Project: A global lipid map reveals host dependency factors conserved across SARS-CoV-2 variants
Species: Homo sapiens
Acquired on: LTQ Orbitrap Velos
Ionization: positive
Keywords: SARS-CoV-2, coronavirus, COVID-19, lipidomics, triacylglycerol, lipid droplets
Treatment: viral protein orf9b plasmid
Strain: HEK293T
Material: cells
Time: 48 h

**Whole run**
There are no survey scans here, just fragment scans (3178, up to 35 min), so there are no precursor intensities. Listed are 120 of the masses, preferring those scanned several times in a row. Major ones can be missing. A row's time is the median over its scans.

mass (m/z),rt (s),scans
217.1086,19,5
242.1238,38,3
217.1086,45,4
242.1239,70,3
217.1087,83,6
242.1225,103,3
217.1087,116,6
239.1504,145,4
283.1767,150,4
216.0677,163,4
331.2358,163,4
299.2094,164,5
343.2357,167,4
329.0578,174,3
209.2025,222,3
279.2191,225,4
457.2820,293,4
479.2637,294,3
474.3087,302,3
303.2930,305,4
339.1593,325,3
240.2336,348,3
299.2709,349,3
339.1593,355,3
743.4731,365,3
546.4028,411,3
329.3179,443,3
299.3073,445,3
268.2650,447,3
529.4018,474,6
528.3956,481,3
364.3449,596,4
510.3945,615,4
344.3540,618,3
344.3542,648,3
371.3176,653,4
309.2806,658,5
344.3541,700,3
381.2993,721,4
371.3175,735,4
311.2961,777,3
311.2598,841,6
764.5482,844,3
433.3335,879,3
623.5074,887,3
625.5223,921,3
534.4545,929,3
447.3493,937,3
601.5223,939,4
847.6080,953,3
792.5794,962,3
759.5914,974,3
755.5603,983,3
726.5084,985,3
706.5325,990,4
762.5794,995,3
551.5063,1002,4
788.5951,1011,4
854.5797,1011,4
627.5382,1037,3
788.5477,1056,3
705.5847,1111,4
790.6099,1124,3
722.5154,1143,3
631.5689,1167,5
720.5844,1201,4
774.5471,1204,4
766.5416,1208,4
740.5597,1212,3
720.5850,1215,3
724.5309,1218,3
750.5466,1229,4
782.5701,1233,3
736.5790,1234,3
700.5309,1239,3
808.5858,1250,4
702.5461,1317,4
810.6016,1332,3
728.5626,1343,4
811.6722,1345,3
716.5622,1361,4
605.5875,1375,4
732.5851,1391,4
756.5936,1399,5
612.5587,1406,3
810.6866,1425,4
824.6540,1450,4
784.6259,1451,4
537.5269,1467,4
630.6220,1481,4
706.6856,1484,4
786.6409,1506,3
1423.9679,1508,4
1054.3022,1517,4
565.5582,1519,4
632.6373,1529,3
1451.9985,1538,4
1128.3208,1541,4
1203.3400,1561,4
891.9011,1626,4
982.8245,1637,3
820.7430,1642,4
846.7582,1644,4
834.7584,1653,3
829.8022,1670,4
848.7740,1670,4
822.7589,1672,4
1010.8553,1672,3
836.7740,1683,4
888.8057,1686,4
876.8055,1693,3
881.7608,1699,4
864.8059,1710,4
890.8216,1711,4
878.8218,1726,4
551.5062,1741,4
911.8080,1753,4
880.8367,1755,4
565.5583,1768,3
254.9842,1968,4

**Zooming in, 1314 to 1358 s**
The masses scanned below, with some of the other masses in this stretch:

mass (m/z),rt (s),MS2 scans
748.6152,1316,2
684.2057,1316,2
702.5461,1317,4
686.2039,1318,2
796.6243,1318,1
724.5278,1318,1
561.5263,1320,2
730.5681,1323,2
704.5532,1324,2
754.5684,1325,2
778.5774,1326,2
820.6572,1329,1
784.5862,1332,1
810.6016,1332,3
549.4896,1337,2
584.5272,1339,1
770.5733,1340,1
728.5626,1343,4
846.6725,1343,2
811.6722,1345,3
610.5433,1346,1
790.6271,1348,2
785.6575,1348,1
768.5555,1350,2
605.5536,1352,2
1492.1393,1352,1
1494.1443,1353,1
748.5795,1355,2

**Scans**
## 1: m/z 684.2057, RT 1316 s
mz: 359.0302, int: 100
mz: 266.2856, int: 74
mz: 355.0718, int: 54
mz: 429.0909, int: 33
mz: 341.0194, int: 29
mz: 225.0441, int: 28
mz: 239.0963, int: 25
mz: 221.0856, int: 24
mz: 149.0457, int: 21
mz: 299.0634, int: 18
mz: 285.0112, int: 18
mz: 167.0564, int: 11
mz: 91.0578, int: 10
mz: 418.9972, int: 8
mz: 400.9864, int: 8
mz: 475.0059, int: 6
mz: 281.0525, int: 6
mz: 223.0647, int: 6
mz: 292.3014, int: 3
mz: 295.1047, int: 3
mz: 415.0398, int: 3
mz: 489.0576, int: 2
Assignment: Reads as siloxane background ion. Confidence 0.95.

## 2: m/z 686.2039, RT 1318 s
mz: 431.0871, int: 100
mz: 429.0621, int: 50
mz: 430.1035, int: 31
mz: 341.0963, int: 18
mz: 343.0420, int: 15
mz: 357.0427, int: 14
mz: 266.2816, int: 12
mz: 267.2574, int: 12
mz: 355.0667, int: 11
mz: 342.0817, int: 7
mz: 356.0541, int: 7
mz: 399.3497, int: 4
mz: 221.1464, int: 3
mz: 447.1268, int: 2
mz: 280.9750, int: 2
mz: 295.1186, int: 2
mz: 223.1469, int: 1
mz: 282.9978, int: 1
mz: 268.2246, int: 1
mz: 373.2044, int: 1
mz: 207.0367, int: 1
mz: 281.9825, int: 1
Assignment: Reads as siloxane background ion. This scan alone may not settle the call. Confidence 0.93.

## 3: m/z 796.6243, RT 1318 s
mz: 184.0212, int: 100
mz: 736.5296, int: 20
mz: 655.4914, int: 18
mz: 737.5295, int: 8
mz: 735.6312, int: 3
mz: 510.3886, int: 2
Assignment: Best ion formula, uncertain: C46H87NO7P+. Some main peaks are unassigned, so the spectrum may be mixed.

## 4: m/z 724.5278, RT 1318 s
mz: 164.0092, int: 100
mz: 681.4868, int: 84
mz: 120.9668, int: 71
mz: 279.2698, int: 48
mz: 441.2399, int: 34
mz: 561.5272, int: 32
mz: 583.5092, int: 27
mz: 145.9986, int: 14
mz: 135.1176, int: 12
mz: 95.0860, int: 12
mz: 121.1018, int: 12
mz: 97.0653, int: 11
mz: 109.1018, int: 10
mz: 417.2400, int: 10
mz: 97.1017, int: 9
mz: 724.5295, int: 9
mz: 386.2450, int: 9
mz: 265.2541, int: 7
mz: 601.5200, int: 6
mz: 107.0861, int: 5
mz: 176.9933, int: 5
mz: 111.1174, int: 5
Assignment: C39H76NNaO7P+; most likely C39H76NO7P as [M+Na]+. No structure assigned. Confidence 0.95. Class: Glycerophospholipids.
Annotated peaks: 724.5295 C39H76NNaO7P+ (precursor); 681.4868 C37H71NaO7P+; 601.5200 C37H70NaO4+; 583.5092 C37H68NaO3+; 561.5272 C37H69O3+; 441.2399 C21H39NaO6P+; 417.2400 C19H39NaO6P+; 386.2450 C18H38NNaO4P+; 279.2698 C19H35O+; 265.2541 C18H33O+; 176.9933 C3H7NaO5P+; 164.0092 C2H8NNaO4P+; 145.9986 C2H6NNaO3P+; 135.1176 C10H15+; 121.1018 C9H13+; 111.1174 C8H15+; 109.1018 C8H13+; 107.0861 C8H11+; 97.1017 C7H13+; 97.0653 C6H9O+; 95.0860 C7H11+

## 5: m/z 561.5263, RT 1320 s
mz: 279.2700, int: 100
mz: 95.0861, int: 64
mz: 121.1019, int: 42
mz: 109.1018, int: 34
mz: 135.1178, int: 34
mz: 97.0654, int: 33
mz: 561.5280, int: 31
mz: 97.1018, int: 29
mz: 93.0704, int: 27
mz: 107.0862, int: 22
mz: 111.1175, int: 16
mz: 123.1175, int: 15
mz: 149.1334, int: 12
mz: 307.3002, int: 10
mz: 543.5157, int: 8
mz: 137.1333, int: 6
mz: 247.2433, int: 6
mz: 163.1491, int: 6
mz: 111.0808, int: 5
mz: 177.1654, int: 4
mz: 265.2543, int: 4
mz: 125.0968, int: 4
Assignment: Best ion formula, uncertain: C37H69O3+. Confidence 0.87.
Annotated peaks: 561.5280 C37H69O3+ (precursor); 543.5157 C37H67O2+; 279.2700 C19H35O+; 247.2433 C18H31+; 177.1654 C13H21+; 163.1491 C12H19+; 149.1334 C11H17+; 137.1333 C10H17+; 135.1178 C10H15+; 123.1175 C9H15+; 121.1019 C9H13+; 111.1175 C8H15+; 111.0808 C7H11O+; 109.1018 C8H13+; 107.0862 C8H11+; 97.1018 C7H13+; 97.0654 C6H9O+; 95.0861 C7H11+; 93.0704 C7H9+

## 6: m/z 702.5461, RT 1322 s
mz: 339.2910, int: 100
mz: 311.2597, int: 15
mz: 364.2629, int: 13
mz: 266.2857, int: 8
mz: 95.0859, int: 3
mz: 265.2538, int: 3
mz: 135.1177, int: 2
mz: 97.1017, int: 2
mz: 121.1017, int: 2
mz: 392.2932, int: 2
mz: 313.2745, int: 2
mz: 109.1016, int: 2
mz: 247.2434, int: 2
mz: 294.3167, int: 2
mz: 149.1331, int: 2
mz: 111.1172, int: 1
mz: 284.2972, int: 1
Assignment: Elutes with scan 4, and together they fit one molecule, C39H76NO7P, as [M+Na]+ there and [M+H]+ here. So this ion is probably C39H77NO7P+.
Annotated peaks: 364.2629 C18H39NO4P+; 339.2910 C21H39O3+; 311.2597 C19H35O3+; 266.2857 C18H36N+

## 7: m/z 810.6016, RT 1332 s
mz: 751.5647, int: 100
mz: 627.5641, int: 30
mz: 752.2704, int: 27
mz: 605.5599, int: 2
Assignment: Likely the lipid PC 36:1 (C44H86NO8P, [M+Na]+). This scan alone may not settle the call. Confidence 0.73.
Annotated peaks: 751.5647 C42H81NaO7P+

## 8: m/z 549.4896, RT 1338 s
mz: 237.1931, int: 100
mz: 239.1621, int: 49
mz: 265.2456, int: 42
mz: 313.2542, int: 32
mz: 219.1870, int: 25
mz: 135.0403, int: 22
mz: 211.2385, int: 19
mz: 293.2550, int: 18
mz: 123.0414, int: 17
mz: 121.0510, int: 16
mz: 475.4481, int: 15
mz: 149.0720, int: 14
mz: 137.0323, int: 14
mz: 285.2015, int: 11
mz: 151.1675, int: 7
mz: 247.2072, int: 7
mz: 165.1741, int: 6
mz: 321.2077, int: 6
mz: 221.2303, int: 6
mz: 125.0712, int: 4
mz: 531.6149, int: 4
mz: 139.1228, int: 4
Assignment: The ion is C35H65O4+. This scan alone may not settle the call. Some main peaks are unassigned, so the spectrum may be mixed.

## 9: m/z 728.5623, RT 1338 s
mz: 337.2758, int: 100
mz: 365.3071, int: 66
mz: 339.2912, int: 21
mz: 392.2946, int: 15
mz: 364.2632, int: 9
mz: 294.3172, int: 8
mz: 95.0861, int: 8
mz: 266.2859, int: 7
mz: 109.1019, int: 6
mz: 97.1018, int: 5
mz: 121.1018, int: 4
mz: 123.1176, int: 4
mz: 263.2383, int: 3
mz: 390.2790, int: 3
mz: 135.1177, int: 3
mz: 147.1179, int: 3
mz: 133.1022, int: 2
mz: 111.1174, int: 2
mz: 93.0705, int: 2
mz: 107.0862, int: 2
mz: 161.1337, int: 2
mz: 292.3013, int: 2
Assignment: C41H79NO7P+; most likely C41H78NO7P as [M+H]+. No structure assigned. Confidence 1.00.
Annotated peaks: 392.2946 C20H43NO4P+; 365.3071 C23H41O3+; 364.2632 C18H39NO4P+; 339.2912 C21H39O3+; 337.2758 C21H37O3+; 294.3172 C20H40N+; 266.2859 C18H36N+; 109.1019 C8H13+; 97.1018 C7H13+; 95.0861 C7H11+

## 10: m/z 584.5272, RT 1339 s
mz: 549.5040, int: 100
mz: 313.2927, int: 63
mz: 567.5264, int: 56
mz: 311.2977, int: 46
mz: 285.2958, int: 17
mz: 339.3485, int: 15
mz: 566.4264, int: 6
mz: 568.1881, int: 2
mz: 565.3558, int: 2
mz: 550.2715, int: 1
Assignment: Best ion formula, uncertain: C35H70NO5+. Some main peaks are unassigned, so the spectrum may be mixed.

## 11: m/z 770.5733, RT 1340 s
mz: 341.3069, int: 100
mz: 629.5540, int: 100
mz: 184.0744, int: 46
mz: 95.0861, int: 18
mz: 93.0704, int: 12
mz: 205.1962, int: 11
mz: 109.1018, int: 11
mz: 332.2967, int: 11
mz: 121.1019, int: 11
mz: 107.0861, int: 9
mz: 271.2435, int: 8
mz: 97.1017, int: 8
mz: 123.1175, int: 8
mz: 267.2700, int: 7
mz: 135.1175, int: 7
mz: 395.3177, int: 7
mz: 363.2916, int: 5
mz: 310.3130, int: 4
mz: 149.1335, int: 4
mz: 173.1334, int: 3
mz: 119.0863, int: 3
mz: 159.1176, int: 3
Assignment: The ion is C43H81NO8P+. Confidence 1.00.
Annotated peaks: 629.5540 C41H73O4+; 395.3177 C24H43O4+; 363.2916 C23H39O3+; 341.3069 C21H41O3+; 332.2967 C22H38NO+; 271.2435 C20H31+; 267.2700 C18H35O+; 205.1962 C15H25+; 184.0744 C5H15NO4P+; 135.1175 C10H15+; 123.1175 C9H15+; 121.1019 C9H13+; 109.1018 C8H13+; 107.0861 C8H11+; 97.1017 C7H13+; 95.0861 C7H11+; 93.0704 C7H9+

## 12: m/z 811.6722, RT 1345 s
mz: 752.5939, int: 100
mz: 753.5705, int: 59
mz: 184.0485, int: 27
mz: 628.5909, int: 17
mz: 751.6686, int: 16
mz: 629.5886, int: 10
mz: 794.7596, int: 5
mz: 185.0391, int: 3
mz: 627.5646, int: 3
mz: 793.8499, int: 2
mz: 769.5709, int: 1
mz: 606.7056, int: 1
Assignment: Best ion formula, uncertain: C47H92N2O6P+. This scan alone may not settle the call.

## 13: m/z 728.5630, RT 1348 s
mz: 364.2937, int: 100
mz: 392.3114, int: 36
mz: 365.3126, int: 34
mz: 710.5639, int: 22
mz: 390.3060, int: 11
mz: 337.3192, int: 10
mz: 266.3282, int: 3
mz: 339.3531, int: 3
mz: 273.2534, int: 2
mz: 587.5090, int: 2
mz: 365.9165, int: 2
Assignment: Best ion formula, uncertain: C41H79NO7P+. This scan alone may not settle the call.

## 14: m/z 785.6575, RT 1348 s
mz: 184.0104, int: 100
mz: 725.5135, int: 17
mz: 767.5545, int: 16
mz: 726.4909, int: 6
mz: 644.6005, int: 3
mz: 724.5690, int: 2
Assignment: Best ion formula, uncertain: C45H90N2O6P+. This scan alone may not settle the call.

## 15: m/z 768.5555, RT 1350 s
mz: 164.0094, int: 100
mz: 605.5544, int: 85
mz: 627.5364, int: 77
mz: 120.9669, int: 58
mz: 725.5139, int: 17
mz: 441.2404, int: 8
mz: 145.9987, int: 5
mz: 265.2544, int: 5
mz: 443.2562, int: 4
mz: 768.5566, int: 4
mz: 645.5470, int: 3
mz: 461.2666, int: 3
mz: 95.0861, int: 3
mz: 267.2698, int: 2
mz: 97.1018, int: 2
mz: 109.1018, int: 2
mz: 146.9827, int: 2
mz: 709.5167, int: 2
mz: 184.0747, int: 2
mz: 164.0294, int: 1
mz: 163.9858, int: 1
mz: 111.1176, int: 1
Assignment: [M+Na]+ of PE 36:1, C41H80NO8P. Confidence 0.97.
Annotated peaks: 768.5566 C41H80NNaO8P+ (precursor); 725.5139 C39H75NaO8P+; 627.5364 C39H72NaO4+; 605.5544 C39H73O4+; 441.2404 C21H39NaO6P+; 265.2544 C18H33O+; 164.0094 C2H8NNaO4P+; 145.9987 C2H6NNaO3P+

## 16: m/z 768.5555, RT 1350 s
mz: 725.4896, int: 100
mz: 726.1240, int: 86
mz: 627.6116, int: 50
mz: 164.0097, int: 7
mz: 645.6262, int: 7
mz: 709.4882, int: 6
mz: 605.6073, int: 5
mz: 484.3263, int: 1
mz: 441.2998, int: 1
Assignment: The ion is C41H80NNaO8P+. This scan alone may not settle the call. Some main peaks are unassigned, so the spectrum may be mixed.

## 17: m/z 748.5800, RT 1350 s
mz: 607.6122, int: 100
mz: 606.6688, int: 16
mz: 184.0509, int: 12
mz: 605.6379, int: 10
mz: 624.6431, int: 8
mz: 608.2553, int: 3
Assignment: Best ion formula, uncertain: C41H81NO8P+. What was isolated is the M+2 isotope of that ion.

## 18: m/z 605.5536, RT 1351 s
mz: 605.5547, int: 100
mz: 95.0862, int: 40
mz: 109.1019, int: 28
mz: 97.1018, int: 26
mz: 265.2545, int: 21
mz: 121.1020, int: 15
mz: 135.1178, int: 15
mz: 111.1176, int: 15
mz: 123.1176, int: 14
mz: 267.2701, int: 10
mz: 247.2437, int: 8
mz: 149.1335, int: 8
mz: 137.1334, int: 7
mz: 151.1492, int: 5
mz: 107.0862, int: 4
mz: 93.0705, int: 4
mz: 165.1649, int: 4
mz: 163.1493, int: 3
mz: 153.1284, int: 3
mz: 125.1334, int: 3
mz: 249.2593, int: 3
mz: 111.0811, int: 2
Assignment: The ion is C39H73O4+. Confidence 0.96.
Annotated peaks: 605.5547 C39H73O4+ (precursor); 267.2701 C18H35O+; 265.2545 C18H33O+; 249.2593 C18H33+; 247.2437 C18H31+; 165.1649 C12H21+; 163.1493 C12H19+; 153.1284 C10H17O+; 151.1492 C11H19+; 149.1335 C11H17+; 137.1334 C10H17+; 135.1178 C10H15+; 125.1334 C9H17+; 123.1176 C9H15+; 121.1020 C9H13+; 111.1176 C8H15+; 109.1019 C8H13+; 107.0862 C8H11+; 97.1018 C7H13+; 95.0862 C7H11+; 93.0705 C7H9+

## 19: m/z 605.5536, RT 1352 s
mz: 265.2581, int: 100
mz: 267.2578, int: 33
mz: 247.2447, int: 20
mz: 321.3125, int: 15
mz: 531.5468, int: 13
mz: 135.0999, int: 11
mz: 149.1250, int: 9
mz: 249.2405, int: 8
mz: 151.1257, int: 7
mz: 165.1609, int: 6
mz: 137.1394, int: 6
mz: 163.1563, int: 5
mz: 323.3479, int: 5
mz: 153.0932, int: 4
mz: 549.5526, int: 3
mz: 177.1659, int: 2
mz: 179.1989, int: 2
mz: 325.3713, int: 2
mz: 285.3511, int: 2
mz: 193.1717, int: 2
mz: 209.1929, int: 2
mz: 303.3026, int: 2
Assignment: Best ion formula, uncertain: C39H73O4+. Some main peaks are unassigned, so the spectrum may be mixed.

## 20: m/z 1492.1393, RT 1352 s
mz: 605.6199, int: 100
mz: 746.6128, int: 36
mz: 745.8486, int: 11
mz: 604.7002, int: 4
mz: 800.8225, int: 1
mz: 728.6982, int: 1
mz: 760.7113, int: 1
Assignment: Best ion formula, uncertain: C82H161N2O16P2+. This ion alone may not settle the call. Some main peaks are unassigned, so the spectrum may be mixed.

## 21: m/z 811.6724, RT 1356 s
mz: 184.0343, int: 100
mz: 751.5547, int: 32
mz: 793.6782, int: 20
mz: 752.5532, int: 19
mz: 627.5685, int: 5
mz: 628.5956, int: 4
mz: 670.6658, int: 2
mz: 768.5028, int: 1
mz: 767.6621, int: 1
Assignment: Best ion formula, uncertain: C47H92N2O6P+. This scan alone may not settle the call. Some main peaks are unassigned, so the spectrum may be mixed.

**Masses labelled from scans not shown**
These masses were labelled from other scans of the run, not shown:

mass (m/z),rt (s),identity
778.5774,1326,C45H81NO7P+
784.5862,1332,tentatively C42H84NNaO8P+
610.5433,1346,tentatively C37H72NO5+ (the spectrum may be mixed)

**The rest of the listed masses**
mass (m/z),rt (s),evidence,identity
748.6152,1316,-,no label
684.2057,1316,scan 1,probably a siloxane background ion
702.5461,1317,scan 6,probably C39H76NO7P [M+H]+
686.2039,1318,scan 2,probably a siloxane background ion
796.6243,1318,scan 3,tentatively C46H87NO7P+ (the spectrum may be mixed)
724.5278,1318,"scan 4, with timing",probably [M+Na]+ of the molecule that gives 702.5461 (C39H76NO7P)
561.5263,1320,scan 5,tentatively C37H69O3+
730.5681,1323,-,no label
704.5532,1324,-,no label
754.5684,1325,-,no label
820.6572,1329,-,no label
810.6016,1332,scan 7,"likely PC 36:1, C44H86NO8P [M+Na]+"
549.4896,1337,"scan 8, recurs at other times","probably C35H65O4+ (the spectrum may be mixed) (perhaps background, or a peak's tail)"
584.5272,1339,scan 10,tentatively C35H70NO5+ (the spectrum may be mixed)
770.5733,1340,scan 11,C43H81NO8P+
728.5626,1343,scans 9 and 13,probably C41H78NO7P [M+H]+
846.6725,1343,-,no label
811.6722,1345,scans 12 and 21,tentatively C47H92N2O6P+
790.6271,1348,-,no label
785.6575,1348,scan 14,tentatively C45H90N2O6P+
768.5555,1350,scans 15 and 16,"PE 36:1, C41H80NO8P [M+Na]+"
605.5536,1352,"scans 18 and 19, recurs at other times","C39H73O4+ (perhaps background, or a peak's tail)"
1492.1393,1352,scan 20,tentatively C82H161N2O16P2+ (the spectrum may be mixed)
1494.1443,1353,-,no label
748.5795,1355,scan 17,perhaps an isotope peak of C41H81NO8P+

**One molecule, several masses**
- At 1317 s, 2 masses probably come from one molecule, C39H76NO7P: 702.5461 [M+H]+ and 724.5278 [M+Na]+.